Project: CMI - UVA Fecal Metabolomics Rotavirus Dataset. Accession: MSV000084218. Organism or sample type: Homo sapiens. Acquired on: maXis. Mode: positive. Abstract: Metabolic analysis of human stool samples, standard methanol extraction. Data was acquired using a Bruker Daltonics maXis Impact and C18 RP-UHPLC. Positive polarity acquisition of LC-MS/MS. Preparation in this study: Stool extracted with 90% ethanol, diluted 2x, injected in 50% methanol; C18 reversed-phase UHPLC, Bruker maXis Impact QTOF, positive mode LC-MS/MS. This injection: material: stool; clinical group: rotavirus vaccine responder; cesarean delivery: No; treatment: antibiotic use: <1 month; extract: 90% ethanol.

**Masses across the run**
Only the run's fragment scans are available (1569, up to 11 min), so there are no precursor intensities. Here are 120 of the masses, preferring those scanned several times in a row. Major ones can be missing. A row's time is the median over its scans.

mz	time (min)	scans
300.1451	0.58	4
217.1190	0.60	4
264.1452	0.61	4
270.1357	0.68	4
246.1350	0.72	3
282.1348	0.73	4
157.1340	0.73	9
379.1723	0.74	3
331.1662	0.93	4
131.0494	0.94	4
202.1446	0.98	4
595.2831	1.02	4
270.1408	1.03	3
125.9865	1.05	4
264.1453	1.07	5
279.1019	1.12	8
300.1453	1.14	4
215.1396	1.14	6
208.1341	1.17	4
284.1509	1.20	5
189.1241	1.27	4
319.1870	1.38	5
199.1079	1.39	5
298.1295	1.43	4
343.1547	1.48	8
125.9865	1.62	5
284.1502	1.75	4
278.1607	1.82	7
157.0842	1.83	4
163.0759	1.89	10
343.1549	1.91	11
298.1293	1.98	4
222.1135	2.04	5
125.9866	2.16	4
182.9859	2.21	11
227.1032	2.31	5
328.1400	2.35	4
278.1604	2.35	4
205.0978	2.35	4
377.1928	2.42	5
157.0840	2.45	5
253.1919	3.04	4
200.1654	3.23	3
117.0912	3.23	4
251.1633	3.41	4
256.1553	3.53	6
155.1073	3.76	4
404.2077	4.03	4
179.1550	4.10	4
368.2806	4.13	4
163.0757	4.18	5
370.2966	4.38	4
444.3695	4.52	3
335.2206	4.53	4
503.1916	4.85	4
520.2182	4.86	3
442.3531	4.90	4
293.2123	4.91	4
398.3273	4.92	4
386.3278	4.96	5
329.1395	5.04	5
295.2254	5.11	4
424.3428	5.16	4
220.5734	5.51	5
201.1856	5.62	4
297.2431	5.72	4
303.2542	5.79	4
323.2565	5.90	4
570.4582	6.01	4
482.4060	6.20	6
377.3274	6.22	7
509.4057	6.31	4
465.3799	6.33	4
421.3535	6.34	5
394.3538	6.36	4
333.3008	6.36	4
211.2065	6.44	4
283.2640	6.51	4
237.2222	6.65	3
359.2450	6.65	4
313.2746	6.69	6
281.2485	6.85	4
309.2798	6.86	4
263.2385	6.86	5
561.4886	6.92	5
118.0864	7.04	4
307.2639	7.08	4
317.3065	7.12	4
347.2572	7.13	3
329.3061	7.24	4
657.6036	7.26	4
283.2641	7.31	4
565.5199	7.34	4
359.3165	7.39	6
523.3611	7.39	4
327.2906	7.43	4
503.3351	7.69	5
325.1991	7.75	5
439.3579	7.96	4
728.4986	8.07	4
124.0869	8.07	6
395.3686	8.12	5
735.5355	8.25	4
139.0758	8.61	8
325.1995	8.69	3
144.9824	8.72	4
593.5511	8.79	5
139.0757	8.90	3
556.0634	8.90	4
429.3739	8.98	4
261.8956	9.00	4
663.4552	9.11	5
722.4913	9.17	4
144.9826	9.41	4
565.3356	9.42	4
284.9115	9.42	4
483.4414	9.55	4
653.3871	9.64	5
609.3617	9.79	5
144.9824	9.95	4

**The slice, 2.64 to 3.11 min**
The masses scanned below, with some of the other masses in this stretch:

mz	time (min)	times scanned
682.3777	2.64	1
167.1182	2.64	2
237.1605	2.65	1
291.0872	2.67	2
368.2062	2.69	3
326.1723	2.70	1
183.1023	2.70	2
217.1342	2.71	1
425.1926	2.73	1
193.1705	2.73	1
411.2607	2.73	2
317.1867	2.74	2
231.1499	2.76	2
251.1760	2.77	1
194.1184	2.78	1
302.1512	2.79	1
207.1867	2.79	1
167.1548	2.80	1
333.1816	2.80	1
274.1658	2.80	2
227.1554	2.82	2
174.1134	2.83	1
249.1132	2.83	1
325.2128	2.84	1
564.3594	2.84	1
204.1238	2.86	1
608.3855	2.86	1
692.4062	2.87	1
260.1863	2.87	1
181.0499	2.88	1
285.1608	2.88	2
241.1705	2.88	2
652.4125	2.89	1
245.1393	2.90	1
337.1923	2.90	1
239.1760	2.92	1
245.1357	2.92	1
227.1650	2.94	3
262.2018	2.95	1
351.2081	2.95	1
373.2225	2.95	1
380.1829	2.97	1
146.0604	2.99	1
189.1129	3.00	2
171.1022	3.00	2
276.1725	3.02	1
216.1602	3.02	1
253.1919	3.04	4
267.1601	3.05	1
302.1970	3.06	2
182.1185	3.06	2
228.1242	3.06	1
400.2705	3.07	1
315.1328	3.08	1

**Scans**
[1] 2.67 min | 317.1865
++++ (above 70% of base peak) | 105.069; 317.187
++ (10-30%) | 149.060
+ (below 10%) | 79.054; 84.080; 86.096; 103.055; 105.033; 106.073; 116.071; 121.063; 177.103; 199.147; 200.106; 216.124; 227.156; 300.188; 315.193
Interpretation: C18H25N2O3+; most likely C18H24N2O3 as [M+H]+. No structure assigned.
Peaks: 317.187 C18H25N2O3+ precursor | 149.060 C9H9O2+ | 116.071 C5H10NO2+ | 105.069 C8H9+ | 105.033 C7H5O+ | 86.096 C5H12N+ | 79.054 C6H7+

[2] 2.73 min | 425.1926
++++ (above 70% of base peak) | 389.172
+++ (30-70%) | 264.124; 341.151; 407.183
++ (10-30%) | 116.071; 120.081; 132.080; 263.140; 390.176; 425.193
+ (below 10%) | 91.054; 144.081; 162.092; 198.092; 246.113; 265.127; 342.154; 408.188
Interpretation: C20H29N2O8+; most likely C20H28N2O8 as [M+H]+. No structure assigned. Likely class: Carboxylic acids and derivatives.
Candidates for C20H28N2O8 [M+H]+, with the chance of each: 0.11 O=C(CNC(Cc1ccccc1)C(=O)N1CCCC1C(=O)O)C(O)C(O)C(O)CO (in silico) | 0.04 O=C(O)C1CCCN1C(=O)C(Cc1ccccc1)NCC1(O)OC(CO)C(O)C1O (in silico) | 0.85 not listed
Peaks: 425.193 C20H29N2O8+ precursor | 407.183 C20H27N2O7+ | 389.172 C20H25N2O6+ | 341.151 C19H21N2O4+ | 264.124 C14H18NO4+ | 246.113 C14H16NO3+ | 198.092 C13H12NO+ | 162.092 C10H12NO+ | 144.081 C10H10N+ | 132.080 C9H10N+ | 120.081 C8H10N+ | 116.071 C5H10NO2+ | 91.054 C7H7+

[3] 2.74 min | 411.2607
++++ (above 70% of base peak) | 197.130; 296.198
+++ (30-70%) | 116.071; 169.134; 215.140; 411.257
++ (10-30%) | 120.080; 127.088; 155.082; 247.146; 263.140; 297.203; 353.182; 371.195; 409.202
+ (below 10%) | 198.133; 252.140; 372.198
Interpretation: By mass alone: 155.082 C7H11N2O2+, 116.071 C5H10NO2+.

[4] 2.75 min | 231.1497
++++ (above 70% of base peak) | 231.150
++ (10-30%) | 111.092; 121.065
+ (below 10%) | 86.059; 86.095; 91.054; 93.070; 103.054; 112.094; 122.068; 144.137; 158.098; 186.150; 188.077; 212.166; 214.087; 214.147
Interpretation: The ion is C14H19N2O+.
Peaks: 231.150 C14H19N2O+ precursor | 158.098 C11H12N+ | 121.065 C8H9O+ | 111.092 C6H11N2+ | 103.054 C8H7+ | 93.070 C7H9+ | 91.054 C7H7+

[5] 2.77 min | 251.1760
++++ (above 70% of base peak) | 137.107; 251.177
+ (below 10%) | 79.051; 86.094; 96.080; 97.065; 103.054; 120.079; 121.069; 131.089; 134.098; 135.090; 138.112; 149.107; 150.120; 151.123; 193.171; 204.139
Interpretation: Ion formula probably C14H23N2O2+.
Peaks: 251.177 C14H23N2O2+ precursor | 137.107 C8H13N2+

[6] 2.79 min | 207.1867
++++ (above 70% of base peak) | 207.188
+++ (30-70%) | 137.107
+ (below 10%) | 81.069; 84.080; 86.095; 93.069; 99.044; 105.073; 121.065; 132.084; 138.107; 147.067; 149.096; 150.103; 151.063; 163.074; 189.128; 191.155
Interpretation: By mass alone: 137.107 C8H13N2+, 93.069 C7H9+.

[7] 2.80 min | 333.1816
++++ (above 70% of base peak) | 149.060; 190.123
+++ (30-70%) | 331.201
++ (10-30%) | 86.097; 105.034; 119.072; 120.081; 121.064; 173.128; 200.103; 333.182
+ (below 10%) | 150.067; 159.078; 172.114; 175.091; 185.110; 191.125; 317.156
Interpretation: C18H25N2O4+; most likely C18H24N2O4 as [M+H]+. No structure assigned.
Peaks: 333.182 C18H25N2O4+ precursor | 190.123 C12H16NO+ | 173.128 C8H17N2O2+ | 149.060 C9H9O2+ | 120.081 C8H10N+ | 119.072 C8H9N+• | 105.034 C7H5O+ | 86.097 C5H12N+

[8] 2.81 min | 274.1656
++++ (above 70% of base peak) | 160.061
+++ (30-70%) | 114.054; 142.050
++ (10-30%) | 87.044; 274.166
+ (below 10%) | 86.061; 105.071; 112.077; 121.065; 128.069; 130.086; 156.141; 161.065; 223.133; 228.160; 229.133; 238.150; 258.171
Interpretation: C13H24NO5+; most likely C13H23NO5 as [M+H]+. No structure assigned. Likely class: Carboxylic acids and derivatives.
Candidates for C13H23NO5 [M+H]+, with the chance of each: 0.21 CCCCCC(=O)CC(NCCCC(=O)O)C(=O)O (in silico) | 0.79 not listed
Peaks: 274.166 C13H24NO5+ precursor | 228.160 C12H22NO3+ | 160.061 C6H10NO4+ | 142.050 C6H8NO3+ | 130.086 C6H12NO2+ | 121.065 C8H9O+ | 114.054 C5H8NO2+ | 87.044 C4H7O2+ | 86.061 C4H8NO+

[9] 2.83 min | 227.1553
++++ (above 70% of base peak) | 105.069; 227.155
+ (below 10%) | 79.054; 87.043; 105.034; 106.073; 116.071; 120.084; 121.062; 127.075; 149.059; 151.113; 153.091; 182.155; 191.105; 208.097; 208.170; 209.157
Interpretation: Ion formula probably C15H19N2+. The call may need more than this one scan.
Candidates for C15H19N2 [M]+, with the chance of each: 0.24 4-(dimethylamino)-1-[(3-methylphenyl)methyl]pyridin-1-ium, Cc1cccc(C[n+]2ccc(N(C)C)cc2)c1 | 0.21 Cc1ccccc1C[n+]1ccc(N(C)C)cc1 | 0.55 not listed
Peaks: 227.155 C15H19N2+ precursor | 105.069 C8H9+

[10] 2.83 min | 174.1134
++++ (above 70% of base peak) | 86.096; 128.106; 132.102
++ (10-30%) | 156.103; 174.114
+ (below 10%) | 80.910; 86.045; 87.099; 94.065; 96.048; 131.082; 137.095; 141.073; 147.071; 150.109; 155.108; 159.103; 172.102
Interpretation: N-acetyl-l-leucine, C8H15NO3, [M+H]+, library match (level 2). SMILES CC(=O)NC(CC(C)C)C(=O)O Ambiguous: N-Acetyl-D-allo-isoleucine (CCC(C)C(NC(C)=O)C(=O)O) fits too. Class: Carboxylic acids and derivatives.
Peaks: 174.114 C8H16NO3+ precursor | 156.103 C8H14NO2+ | 132.102 C6H14NO2+ | 128.106 C7H14NO+ | 86.096 C5H12N+

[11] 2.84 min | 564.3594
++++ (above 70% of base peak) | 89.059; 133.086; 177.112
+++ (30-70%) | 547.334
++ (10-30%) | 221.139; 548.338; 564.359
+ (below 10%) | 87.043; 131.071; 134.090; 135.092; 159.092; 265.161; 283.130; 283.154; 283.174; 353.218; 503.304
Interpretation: Formula C24H50O13, ion [M+NH4]+. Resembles dodecaethylene glycol (OCCOCCOCCOCCOCCOCCOCCOCCOCCOCCOCCOCCO) but not peak for peak; possibly an isomer. Belongs to Organic oxygen compounds > Organooxygen compounds.
Peaks: 564.359 C24H54NO13+ precursor | 547.334 C24H51O13+ | 221.139 C10H21O5+ | 177.112 C8H17O4+ | 133.086 C6H13O3+ | 131.071 C6H11O3+ | 89.059 C4H9O2+ | 87.043 C4H7O2+

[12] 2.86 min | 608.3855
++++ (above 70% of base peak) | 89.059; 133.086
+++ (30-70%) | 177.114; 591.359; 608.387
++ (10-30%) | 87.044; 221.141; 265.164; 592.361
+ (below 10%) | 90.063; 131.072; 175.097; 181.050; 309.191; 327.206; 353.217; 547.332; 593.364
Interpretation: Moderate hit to HO-PEG13-OH, OCCOCCOCCOCCOCCOCCOCCOCCOCCOCCOCCOCCOCCO; C26H54O14 as [M+NH4]+. The formula is firmer than the structure.
Peaks: 608.387 C26H58NO14+ precursor | 309.191 C14H29O7+ | 265.164 C12H25O6+ | 221.141 C13H19NO2+• | 133.086 C6H13O3+ | 89.059 C4H9O2+ | 87.044 C4H7O2+

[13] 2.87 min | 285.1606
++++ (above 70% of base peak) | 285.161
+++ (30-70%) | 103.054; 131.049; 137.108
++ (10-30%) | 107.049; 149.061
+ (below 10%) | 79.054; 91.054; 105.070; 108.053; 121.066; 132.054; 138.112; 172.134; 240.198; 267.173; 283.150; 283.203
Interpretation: The ion is C17H21N2O2+.
Peaks: 285.161 C17H21N2O2+ precursor | 149.061 C9H9O2+ | 137.108 C8H13N2+ | 131.049 C9H7O+ | 121.066 C8H9O+ | 107.049 C7H7O+ | 105.070 C8H9+ | 103.054 C8H7+ | 79.054 C6H7+

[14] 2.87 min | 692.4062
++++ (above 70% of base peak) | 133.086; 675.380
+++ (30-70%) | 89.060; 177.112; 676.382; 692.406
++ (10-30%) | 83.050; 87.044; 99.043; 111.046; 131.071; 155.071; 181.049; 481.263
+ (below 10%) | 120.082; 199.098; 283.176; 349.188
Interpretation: C30H62NO16+; most likely C30H58O16 as [M+NH4]+. No structure assigned.
Candidates for C30H58O16 [M+NH4]+, with the chance of each: 0.08 OCCOCCOCCOCCOCCOCCOC1COC2C(OCCOCCOCCOCCOCCOCCO)COC12 (in silico) | 0.04 O=C(O)CCCCC(=O)OCCOCCOCCOCCOCCOCCOCCOCCOCCOCCOCCOCCO | 0.03 O=C(CCCCC(=O)OCCOCCOCCOCCOCCOCCO)OCCOCCOCCOCCOCCOCCO (in silico) | 0.85 not listed
Peaks: 692.406 C30H62NO16+ precursor | 675.380 C30H59O16+ | 283.176 C12H27O7+ | 181.049 C9H9O4+ | 177.112 C8H17O4+ | 155.071 C8H11O3+ | 133.086 C6H13O3+ | 131.071 C6H11O3+ | 99.043 C5H7O2+ | 89.060 C4H9O2+ | 87.044 C4H7O2+ | 83.050 C5H7O+

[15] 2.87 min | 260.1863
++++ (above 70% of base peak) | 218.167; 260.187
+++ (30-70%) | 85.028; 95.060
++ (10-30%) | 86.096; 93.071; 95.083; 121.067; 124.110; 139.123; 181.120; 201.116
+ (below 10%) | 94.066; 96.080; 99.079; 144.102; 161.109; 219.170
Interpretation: Ion formula probably C13H26NO4+.

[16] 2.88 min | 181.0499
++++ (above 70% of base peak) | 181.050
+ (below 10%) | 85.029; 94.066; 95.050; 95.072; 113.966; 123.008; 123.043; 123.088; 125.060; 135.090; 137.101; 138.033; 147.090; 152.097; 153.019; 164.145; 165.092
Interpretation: Ion formula probably C9H9O4+.

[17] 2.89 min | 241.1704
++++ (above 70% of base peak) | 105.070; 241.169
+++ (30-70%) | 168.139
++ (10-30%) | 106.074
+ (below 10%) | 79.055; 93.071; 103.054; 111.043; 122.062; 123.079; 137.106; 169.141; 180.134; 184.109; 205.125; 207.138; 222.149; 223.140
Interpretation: By mass alone: 105.070 C8H9+, 103.054 C8H7+.

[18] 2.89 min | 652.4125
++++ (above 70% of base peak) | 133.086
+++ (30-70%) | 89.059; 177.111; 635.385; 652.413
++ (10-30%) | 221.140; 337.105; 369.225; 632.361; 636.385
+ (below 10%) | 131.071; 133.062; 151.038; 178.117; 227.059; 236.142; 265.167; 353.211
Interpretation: The ion is C28H62NO15+. Likely class: Organooxygen compounds.
Peaks: 652.413 C28H62NO15+ precursor | 635.385 C28H59O15+ | 353.211 C23H29O3+ | 221.140 C13H19NO2+• | 177.111 C8H17O4+ | 133.086 C6H13O3+ | 131.071 C6H11O3+ | 89.059 C4H9O2+

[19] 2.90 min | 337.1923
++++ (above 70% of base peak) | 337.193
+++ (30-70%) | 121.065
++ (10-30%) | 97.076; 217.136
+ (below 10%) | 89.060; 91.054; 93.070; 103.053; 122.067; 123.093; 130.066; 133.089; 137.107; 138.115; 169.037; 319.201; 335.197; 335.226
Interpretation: The ion is C21H25N2O2+.
Peaks: 337.193 C21H25N2O2+ precursor | 137.107 C8H13N2+ | 130.066 C9H8N+ | 121.065 C8H9O+ | 103.053 C8H7+ | 97.076 C5H9N2+ | 93.070 C7H9+ | 91.054 C7H7+

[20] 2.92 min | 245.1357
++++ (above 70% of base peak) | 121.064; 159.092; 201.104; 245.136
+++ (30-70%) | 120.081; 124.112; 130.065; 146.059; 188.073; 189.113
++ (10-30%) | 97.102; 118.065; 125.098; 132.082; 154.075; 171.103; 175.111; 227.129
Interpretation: By mass alone: 124.112 C8H14N+, 118.065 C8H8N+.

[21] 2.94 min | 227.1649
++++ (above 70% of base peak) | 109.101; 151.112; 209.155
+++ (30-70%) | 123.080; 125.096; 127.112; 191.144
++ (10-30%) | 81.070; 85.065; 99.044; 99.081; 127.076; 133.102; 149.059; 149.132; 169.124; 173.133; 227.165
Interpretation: The ion is C13H23O3+.
Peaks: 227.165 C13H23O3+ precursor | 209.155 C13H21O2+ | 191.144 C13H19O+ | 173.133 C13H17+ | 151.112 C10H15O+ | 149.132 C11H17+ | 133.102 C10H13+ | 127.112 C8H15O+ | 127.076 C7H11O2+ | 125.096 C8H13O+ | 123.080 C8H11O+ | 109.101 C8H13+ | 99.081 C6H11O+ | 99.044 C5H7O2+ | 85.065 C5H9O+ | 81.070 C6H9+

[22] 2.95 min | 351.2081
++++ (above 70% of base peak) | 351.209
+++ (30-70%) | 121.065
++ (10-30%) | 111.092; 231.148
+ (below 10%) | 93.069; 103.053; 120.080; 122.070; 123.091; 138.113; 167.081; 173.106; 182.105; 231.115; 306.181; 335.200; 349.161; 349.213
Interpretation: C22H27N2O2+; most likely C22H26N2O2 as [M+H]+. No structure assigned.
Peaks: 351.209 C22H27N2O2+ precursor | 167.081 C8H11N2O2+ | 123.091 C7H11N2+ | 121.065 C8H9O+ | 120.080 C8H10N+ | 111.092 C6H11N2+

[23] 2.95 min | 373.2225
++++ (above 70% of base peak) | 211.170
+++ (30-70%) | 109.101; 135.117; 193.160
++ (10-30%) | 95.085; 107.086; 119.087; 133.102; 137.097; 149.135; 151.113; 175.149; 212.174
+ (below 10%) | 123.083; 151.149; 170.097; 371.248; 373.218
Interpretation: C19H32O7, [M+H]+, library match (level 2). SMILES C1C(=O)CC(C)(C)C(CCC(C)OC2OC(CO)C(O)C(O)C2O)=C1C Ambiguous: 3,5,5-Trimethyl-4-[3-(beta-D-glucopyranosyloxy)butyl]-2-cyclohexene-1-one (CC1=CC(=O)CC(C)(C)C1CCC(C)OC1OC(CO)C(O)C(O)C1O) fits too.
Peaks: 373.218 C19H33O7+ precursor | 211.170 C13H23O2+ | 175.149 C13H19+ | 151.149 C11H19+ | 137.097 C9H13O+ | 135.117 C10H15+ | 133.102 C10H13+ | 119.087 C9H11+ | 109.101 C8H13+ | 107.086 C8H11+ | 95.085 C7H11+

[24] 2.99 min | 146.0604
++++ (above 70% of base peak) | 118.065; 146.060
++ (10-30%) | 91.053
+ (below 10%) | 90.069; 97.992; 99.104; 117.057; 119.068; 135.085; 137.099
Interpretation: The ion is C9H8NO+.
Peaks: 146.060 C9H8NO+ precursor | 118.065 C8H8N+

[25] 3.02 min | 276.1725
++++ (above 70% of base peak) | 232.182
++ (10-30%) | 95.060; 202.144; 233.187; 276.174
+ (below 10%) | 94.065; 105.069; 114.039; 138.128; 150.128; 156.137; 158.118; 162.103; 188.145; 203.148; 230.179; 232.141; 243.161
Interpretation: The ion is C15H22N3O2+.
Candidates for C15H21N3O2 [M+H]+, with the chance of each: 0.12 CCCCCc1cccn1C(Cc1cnc[nH]1)C(=O)O (in silico) | 0.88 not listed
Peaks: 276.174 C15H22N3O2+ precursor | 232.182 C14H22N3+ | 162.103 C9H12N3+ | 150.128 C10H16N+ | 138.128 C9H16N+ | 95.060 C5H7N2+

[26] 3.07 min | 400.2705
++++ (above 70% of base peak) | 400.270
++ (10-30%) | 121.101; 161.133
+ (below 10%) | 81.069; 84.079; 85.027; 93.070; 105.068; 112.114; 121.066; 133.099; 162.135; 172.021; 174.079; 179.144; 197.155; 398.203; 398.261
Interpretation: Ion formula probably C21H38NO6+.

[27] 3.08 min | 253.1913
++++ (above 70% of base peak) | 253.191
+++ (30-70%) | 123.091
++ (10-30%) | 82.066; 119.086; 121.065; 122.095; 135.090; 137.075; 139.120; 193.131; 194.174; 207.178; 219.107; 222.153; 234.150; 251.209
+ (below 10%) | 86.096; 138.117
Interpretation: Ion formula probably C14H25N2O2+. A better scan would help confirm this.

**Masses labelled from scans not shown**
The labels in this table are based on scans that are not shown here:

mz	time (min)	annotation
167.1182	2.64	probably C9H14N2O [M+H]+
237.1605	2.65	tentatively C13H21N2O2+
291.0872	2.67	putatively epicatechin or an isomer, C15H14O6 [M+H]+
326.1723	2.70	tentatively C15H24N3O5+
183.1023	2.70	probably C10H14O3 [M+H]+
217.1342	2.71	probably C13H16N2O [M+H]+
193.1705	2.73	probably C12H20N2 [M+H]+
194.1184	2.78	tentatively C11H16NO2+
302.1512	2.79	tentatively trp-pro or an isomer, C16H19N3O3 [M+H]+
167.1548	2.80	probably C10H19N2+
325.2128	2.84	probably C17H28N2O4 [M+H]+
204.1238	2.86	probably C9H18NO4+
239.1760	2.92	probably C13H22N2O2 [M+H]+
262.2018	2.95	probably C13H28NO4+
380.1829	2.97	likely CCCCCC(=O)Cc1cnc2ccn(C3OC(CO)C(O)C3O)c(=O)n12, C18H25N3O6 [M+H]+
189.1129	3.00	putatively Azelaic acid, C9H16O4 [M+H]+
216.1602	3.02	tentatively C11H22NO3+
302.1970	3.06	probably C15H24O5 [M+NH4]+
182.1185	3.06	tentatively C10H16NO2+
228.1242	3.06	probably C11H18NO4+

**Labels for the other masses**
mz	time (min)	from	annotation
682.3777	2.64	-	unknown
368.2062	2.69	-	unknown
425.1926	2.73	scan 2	probably C20H28N2O8 [M+H]+
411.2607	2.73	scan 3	unknown
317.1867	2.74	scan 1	probably C18H24N2O3 [M+H]+
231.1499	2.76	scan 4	C14H19N2O+
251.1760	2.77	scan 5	tentatively C14H23N2O2+
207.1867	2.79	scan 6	unknown
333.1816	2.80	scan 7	probably C18H24N2O4 [M+H]+
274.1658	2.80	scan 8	probably C13H23NO5 [M+H]+
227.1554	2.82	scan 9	tentatively C15H19N2+
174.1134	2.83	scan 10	putatively N-acetyl-l-leucine or an isomer, C8H15NO3 [M+H]+
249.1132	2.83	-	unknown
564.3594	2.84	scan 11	tentatively dodecaethylene glycol or an isomer, C24H50O13 [M+NH4]+, usually a lab contaminant
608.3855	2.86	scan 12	tentatively HO-PEG13-OH or an isomer, C26H54O14 [M+NH4]+, usually a lab contaminant
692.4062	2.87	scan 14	probably C30H58O16 [M+NH4]+
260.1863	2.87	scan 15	tentatively C13H26NO4+
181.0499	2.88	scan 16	tentatively C9H9O4+
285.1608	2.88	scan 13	C17H21N2O2+
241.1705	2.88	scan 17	unknown
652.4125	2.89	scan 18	C28H62NO15+
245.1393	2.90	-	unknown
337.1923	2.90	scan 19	C21H25N2O2+
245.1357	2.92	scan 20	unknown
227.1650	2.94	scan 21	C13H23O3+
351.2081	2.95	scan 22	probably C22H26N2O2 [M+H]+
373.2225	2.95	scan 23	putatively CC1=C(CCC(C)OC2OC(CO)C(O)C(O)C2O)C(C)(C)CC(=O)C1 or an isomer, C19H32O7 [M+H]+
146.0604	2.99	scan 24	C9H8NO+
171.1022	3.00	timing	probably [M+H-H2O]+ of the molecule that gives 189.1129 (putatively Azelaic acid)
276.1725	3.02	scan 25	C15H22N3O2+
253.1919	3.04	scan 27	tentatively C14H25N2O2+
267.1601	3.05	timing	probably [M+H-H2O]+ of the molecule that gives 302.1970 (C15H24O5)
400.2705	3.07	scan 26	tentatively C21H38NO6+
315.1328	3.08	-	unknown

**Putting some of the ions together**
- At 3.00 min, 2 masses probably come from one molecule, putatively Azelaic acid (C9H16O4): 189.1129 [M+H]+ and 171.1022 [M+H-H2O]+.
- At 3.06 min, 2 masses probably come from one molecule, C15H24O5: 302.1970 [M+NH4]+ and 267.1601 [M+H-H2O]+.